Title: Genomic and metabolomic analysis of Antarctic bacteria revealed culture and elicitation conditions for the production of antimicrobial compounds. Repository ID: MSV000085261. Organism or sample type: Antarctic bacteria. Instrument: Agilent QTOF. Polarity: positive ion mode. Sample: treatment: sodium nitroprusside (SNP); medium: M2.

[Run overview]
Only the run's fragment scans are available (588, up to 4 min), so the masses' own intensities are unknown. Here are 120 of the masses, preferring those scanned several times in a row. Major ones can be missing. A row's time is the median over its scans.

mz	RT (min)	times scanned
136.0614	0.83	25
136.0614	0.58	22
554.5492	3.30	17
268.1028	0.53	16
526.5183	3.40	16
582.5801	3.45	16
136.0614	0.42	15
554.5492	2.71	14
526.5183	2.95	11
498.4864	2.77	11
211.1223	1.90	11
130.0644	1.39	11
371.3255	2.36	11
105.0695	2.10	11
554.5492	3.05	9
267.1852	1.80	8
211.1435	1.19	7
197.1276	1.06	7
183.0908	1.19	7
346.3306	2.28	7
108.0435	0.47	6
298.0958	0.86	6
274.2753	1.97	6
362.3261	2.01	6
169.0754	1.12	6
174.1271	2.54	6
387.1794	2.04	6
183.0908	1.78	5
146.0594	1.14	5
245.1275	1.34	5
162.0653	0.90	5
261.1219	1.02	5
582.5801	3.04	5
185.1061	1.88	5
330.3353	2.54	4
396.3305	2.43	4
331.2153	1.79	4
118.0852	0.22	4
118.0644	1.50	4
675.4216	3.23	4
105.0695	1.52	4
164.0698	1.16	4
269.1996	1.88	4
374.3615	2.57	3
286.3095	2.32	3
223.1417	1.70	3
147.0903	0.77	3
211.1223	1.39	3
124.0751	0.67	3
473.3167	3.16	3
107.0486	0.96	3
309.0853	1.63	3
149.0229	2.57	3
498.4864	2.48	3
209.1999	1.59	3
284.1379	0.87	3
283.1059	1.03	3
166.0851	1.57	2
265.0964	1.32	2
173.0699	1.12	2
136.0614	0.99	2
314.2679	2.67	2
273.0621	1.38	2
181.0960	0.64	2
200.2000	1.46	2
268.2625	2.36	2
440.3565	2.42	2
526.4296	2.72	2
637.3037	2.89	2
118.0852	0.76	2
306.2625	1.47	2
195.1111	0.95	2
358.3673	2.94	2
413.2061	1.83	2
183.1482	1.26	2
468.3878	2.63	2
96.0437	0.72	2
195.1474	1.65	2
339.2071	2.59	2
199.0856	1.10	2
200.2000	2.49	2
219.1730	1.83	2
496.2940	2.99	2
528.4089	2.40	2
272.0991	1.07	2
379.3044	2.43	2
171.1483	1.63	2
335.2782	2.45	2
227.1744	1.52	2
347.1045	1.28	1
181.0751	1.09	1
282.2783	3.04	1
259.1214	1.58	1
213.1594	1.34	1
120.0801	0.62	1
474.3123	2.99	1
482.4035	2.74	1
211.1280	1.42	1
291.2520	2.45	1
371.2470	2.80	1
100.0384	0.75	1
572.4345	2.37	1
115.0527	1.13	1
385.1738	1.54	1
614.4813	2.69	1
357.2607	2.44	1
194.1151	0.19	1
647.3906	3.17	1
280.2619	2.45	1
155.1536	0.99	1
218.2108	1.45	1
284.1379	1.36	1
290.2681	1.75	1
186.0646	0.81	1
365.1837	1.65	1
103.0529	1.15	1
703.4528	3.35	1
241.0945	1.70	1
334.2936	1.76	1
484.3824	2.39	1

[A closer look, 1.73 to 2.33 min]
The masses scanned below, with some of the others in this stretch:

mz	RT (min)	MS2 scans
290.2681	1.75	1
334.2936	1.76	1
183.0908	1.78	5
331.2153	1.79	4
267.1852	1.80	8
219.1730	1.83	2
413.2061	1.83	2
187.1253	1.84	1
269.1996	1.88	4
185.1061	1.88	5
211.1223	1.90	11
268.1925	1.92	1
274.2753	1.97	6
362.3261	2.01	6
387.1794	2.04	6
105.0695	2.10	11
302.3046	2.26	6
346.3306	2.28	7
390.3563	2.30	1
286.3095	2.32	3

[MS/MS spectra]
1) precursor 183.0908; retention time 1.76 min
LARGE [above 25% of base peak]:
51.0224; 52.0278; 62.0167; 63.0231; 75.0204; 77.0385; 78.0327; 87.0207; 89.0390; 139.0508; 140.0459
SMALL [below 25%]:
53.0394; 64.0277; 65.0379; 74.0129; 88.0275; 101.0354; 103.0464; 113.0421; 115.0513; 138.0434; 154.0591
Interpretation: Ion formula C12H11N2+; adduct and structure open. This scan alone may not settle the call. Some main peaks are unassigned, so the spectrum may be mixed.

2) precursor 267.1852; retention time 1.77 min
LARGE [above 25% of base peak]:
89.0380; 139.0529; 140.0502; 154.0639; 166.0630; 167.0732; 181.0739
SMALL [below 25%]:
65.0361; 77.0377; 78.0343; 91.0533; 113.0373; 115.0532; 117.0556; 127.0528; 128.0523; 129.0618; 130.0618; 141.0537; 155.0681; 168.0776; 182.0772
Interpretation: Probably not a sample metabolite as such: calcium adduct ion, CaC14H29NO+.

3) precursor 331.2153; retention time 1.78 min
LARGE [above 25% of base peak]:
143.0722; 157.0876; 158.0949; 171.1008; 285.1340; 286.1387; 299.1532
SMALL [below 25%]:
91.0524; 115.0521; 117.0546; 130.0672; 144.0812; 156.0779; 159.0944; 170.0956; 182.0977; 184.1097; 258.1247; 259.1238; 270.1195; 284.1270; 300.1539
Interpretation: Tentatively CN1C(=CC2=[N+](C)c3ccccc3C2(C)C)C(C)(C)c2ccccc21 (C23H27N2, [M]+). Some main peaks are unassigned, so the spectrum may be mixed.

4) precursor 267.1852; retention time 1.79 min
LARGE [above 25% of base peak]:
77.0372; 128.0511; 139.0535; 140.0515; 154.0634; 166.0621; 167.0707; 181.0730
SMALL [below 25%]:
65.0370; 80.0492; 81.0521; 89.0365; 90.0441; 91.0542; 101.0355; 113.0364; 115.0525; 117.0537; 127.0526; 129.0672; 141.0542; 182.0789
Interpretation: Probably not a sample metabolite as such: calcium adduct ion, CaC14H29NO+.

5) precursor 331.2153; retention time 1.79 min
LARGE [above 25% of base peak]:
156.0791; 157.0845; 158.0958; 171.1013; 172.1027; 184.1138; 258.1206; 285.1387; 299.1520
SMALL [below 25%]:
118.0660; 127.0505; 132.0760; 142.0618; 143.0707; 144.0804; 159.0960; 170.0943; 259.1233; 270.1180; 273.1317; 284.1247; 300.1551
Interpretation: Ion formula probably C23H27N2+. This scan alone may not settle the call. Some main peaks are unassigned, so the spectrum may be mixed.

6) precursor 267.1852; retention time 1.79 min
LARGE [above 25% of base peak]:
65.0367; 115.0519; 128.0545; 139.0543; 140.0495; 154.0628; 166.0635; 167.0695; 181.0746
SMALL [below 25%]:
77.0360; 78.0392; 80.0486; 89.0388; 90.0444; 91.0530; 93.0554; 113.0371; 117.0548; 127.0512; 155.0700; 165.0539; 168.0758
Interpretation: Probably not a sample metabolite as such: calcium adduct ion, CaC14H29NO+.

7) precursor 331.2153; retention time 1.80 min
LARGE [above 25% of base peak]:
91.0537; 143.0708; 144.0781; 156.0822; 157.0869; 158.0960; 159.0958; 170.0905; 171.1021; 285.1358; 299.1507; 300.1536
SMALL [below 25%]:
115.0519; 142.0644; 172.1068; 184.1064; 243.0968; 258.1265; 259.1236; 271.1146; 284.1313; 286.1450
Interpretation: Tentatively CN1C(=CC2=[N+](C)c3ccccc3C2(C)C)C(C)(C)c2ccccc21 (C23H27N2, [M]+). Some main peaks are unassigned, so the spectrum may be mixed.

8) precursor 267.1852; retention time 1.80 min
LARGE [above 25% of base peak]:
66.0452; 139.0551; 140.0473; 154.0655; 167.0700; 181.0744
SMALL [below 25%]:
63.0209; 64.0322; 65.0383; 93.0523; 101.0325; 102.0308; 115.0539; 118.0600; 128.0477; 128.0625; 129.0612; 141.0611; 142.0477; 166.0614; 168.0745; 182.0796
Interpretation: Probably not a sample metabolite as such: calcium adduct ion, CaC14H29NO+.

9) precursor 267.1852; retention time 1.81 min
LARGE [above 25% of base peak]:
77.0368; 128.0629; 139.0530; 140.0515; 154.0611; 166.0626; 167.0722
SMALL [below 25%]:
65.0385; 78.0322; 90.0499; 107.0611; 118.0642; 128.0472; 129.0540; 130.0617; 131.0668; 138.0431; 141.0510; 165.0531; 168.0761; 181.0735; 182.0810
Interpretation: Ion formula C18H23N2+; adduct and structure open. This scan alone may not settle the call. Some main peaks are unassigned, so the spectrum may be mixed.

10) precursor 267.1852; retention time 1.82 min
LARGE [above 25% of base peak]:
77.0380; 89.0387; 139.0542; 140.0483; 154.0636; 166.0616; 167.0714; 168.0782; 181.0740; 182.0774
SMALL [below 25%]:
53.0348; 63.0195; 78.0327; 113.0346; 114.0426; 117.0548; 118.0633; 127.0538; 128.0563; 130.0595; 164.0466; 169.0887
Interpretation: Ion formula C18H23N2+; adduct and structure open. This scan alone may not settle the call.
Peak assignments:
  181.0740 C12H9N2+ (C6H14 lost)
  154.0636 C11H8N+ (C7H15N lost)
  140.0483 C10H6N+ (C8H17N lost)
  139.0542 C11H7+ (C7H16N2 lost)
  127.0538 C10H7+ (C8H16N2 lost)
  118.0633 C8H8N+ (C10H15N lost)
  89.0387 C7H5+ (C11H18N2 lost)
  78.0327 C5H4N+ (C13H19N lost)
  77.0380 C6H5+ (C12H18N2 lost)

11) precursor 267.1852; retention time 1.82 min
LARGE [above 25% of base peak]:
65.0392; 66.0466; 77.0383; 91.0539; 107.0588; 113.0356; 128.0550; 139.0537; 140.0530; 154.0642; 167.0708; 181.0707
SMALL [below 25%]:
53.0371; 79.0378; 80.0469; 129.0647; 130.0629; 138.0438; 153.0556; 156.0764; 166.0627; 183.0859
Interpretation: Ion formula probably C18H23N2+. This scan alone may not settle the call. Some main peaks are unassigned, so the spectrum may be mixed.

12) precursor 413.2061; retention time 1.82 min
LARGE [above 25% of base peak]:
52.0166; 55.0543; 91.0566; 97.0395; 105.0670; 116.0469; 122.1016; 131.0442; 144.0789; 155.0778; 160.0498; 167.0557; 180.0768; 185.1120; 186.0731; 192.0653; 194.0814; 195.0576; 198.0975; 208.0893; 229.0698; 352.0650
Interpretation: Fragments with one fitting formula: 97.0395 C4H5N2O+, 55.0543 C4H7+, 52.0166 C3H2N+. Formula: undetermined. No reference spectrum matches.

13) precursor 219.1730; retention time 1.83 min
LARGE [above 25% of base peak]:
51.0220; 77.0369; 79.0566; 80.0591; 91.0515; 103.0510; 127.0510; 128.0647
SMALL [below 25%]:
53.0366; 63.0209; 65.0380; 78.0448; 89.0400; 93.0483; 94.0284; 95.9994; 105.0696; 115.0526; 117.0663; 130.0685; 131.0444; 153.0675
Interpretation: Ion formula probably C15H23O+. Some main peaks are unassigned, so the spectrum may be mixed.

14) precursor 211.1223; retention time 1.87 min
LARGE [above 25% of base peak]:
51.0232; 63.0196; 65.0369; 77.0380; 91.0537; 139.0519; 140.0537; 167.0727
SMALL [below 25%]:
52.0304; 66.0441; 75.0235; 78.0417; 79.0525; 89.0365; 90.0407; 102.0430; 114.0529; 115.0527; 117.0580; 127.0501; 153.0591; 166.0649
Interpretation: Likely formula C14H14N2 ([M+H]+, ion C14H15N2+).
Chance of each structure for C14H14N2 [M+H]+:
  N,N-diphenylaziridin-1-amine, c1ccc(N(c2ccccc2)N2CC2)cc1 (0.07)
  2-ethenyl-1,1-diphenylhydrazine, C=CNN(c1ccccc1)c1ccccc1 (0.05)
  something else (0.88)
Peak assignments:
  166.0649 C12H8N+ (C2H7N lost)
  115.0527 C9H7+ (C5H8N2 lost)
  91.0537 C7H7+ (C7H8N2 lost)
  79.0525 C6H7+ (C8H8N2 lost)
  77.0380 C6H5+ (C8H10N2 lost)
  65.0369 C5H5+ (C9H10N2 lost)
  51.0232 C4H3+ (C10H12N2 lost)

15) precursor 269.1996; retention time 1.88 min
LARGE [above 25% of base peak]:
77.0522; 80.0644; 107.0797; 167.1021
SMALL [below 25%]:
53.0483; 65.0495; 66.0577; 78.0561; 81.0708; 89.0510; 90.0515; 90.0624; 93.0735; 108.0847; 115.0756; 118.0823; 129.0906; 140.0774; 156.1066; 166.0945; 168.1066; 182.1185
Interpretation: Ion formula C18H25N2+; adduct and structure open. This scan alone may not settle the call. Some main peaks are unassigned, so the spectrum may be mixed.

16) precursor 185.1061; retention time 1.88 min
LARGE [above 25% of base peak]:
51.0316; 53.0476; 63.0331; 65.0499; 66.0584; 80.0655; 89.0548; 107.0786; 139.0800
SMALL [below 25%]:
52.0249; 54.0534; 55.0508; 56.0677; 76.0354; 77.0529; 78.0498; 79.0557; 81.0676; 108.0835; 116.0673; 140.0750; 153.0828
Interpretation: Ion formula C12H13N2+; adduct and structure open. This scan alone may not settle the call. Some main peaks are unassigned, so the spectrum may be mixed.

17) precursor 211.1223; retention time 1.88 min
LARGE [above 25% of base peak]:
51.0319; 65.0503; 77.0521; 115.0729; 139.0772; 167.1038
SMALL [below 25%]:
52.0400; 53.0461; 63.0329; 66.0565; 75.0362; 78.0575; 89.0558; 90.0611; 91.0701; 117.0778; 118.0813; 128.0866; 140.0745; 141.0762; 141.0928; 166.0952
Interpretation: Ion formula C14H15N2+; adduct and structure open. This scan alone may not settle the call. Some main peaks are unassigned, so the spectrum may be mixed.

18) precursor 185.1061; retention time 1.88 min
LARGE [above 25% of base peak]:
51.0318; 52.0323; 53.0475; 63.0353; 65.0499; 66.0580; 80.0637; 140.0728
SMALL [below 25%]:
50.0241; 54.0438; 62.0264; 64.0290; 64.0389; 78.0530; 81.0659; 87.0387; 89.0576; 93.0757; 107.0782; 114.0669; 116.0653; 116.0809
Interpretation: Ion formula C12H13N2+; adduct and structure open. This scan alone may not settle the call. Some main peaks are unassigned, so the spectrum may be mixed.

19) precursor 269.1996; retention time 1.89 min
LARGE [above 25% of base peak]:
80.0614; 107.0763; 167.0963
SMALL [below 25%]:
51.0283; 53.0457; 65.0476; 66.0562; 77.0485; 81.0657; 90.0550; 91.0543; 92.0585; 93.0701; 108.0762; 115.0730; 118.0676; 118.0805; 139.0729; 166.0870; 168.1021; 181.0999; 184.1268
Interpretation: Ion formula probably C18H25N2+. This scan alone may not settle the call. Some main peaks are unassigned, so the spectrum may be mixed.

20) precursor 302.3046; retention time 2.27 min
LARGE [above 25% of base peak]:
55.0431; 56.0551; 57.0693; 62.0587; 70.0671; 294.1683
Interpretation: Ion formula probably C18H40NO2+.
Chance of each structure for C18H39NO2 [M+H]+:
  2,2'-(Tetradecylimino)diethanol, CCCCCCCCCCCCCCN(CCO)CCO (0.28)
  something else (0.72)
Peak assignments:
  62.0587 C2H8NO+
  57.0693 C4H9+

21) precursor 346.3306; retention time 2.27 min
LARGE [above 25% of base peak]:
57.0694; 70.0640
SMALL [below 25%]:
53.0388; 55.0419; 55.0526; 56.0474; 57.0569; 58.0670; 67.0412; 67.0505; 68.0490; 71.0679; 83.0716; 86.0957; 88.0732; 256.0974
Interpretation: Likely formula C20H43NO3 ([M+H]+, ion C20H44NO3+).
Chance of each structure for C20H43NO3 [M+H]+:
  2-[2-(2-hydroxyethoxy)ethyl-tetradecylamino]ethanol, CCCCCCCCCCCCCCN(CCO)CCOCCO (0.44)
  2-[2-hydroxyethyl(2-tetradecoxyethyl)amino]ethanol, CCCCCCCCCCCCCCOCCN(CCO)CCO (0.25)
  something else (0.31)
Peak assignments:
  70.0640 C4H8N+
  57.0694 C4H9+
  55.0526 C4H7+
  53.0388 C4H5+

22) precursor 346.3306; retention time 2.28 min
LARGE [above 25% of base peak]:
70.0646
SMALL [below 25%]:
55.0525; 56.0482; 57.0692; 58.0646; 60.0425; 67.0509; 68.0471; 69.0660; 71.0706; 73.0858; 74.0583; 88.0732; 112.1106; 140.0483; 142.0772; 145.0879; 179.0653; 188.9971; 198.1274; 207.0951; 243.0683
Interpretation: Tentatively 2-[2-(2-hydroxyethoxy)ethyl-tetradecylamino]ethanol, CCCCCCCCCCCCCCN(CCO)CCOCCO or a related isomer (C20H43NO3, [M+H]+).
Chance of each structure for C20H43NO3 [M+H]+:
  2-[2-(2-hydroxyethoxy)ethyl-tetradecylamino]ethanol, CCCCCCCCCCCCCCN(CCO)CCOCCO (0.44)
  2-[2-hydroxyethyl(2-tetradecoxyethyl)amino]ethanol, CCCCCCCCCCCCCCOCCN(CCO)CCO (0.25)
  something else (0.31)
Peak assignments:
  112.1106 C7H14N+
  74.0583 C3H8NO+
  70.0646 C4H8N+
  58.0646 C3H8N+
  57.0692 C4H9+
  56.0482 C3H6N+

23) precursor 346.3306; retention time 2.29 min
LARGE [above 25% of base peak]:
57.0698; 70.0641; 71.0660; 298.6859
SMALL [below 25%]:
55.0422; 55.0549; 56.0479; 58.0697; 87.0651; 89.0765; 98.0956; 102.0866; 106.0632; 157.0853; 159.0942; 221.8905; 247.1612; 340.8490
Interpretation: Ion formula probably C20H44NO3+. Class: Fatty Acyls.
Peak assignments:
  57.0698 C4H9+
  55.0549 C4H7+

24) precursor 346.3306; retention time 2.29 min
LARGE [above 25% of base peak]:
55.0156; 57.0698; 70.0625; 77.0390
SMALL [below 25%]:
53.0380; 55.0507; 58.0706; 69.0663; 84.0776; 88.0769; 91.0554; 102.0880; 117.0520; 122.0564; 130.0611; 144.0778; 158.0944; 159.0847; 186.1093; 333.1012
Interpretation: Ion formula probably C20H44NO3+.
Chance of each structure for C20H40O3 [M+NH4]+:
  Glycol stearate, CCCCCCCCCCCCCCCCCC(=O)OCCO (0.19)
  15-hydroxyicosanoic acid, CCCCCC(O)CCCCCCCCCCCCCC(=O)O (0.06)
  ethyl 10-hydroxyoctadecanoate, CCCCCCCCC(O)CCCCCCCCC(=O)OCC (0.04)
  something else (0.71)
Peak assignments:
  91.0554 C7H7+
  77.0390 C6H5+
  57.0698 C4H9+
  53.0380 C4H5+

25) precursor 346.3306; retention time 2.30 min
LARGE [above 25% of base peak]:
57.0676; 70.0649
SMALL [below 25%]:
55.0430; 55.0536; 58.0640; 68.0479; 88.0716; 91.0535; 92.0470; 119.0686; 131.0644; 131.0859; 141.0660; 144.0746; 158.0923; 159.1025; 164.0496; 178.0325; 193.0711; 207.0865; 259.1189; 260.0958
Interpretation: Tentatively 2-[2-(2-hydroxyethoxy)ethyl-tetradecylamino]ethanol, CCCCCCCCCCCCCCN(CCO)CCOCCO or a related isomer (C20H43NO3, [M+H]+). This scan alone may not settle the call.
Peak assignments:
  159.1025 C8H15O3+
  119.0686 C5H11O3+
  91.0535 C7H7+
  70.0649 C4H8N+
  68.0479 C4H6N+
  58.0640 C3H8N+
  55.0536 C4H7+

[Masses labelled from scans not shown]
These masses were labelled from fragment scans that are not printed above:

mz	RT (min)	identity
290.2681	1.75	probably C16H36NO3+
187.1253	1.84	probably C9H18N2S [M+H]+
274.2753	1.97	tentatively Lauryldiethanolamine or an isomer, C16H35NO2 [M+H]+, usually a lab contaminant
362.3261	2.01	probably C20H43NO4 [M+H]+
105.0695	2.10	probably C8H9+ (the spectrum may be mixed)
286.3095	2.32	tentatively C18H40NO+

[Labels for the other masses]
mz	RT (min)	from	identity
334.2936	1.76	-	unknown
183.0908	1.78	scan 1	probably C12H11N2+ (the spectrum may be mixed)
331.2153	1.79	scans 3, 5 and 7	tentatively CN1C(=CC2=[N+](C)c3ccccc3C2(C)C)C(C)(C)c2ccccc21, C23H27N2 [M]+ (the spectrum may be mixed), usually a lab contaminant
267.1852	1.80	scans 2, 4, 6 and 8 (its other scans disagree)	probably a calcium adduct ion
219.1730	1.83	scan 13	tentatively C15H23O+ (the spectrum may be mixed)
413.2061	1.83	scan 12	unknown
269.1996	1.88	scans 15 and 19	probably C18H25N2+ (the spectrum may be mixed)
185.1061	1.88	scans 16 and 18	probably C12H13N2+ (the spectrum may be mixed)
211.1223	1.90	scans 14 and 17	probably C14H14N2 [M+H]+
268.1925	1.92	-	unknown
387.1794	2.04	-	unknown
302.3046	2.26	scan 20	tentatively C18H40NO2+
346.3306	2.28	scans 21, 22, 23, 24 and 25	tentatively 2-[2-(2-hydroxyethoxy)ethyl-tetradecylamino]ethanol or an isomer, C20H43NO3 [M+H]+, usually a lab contaminant
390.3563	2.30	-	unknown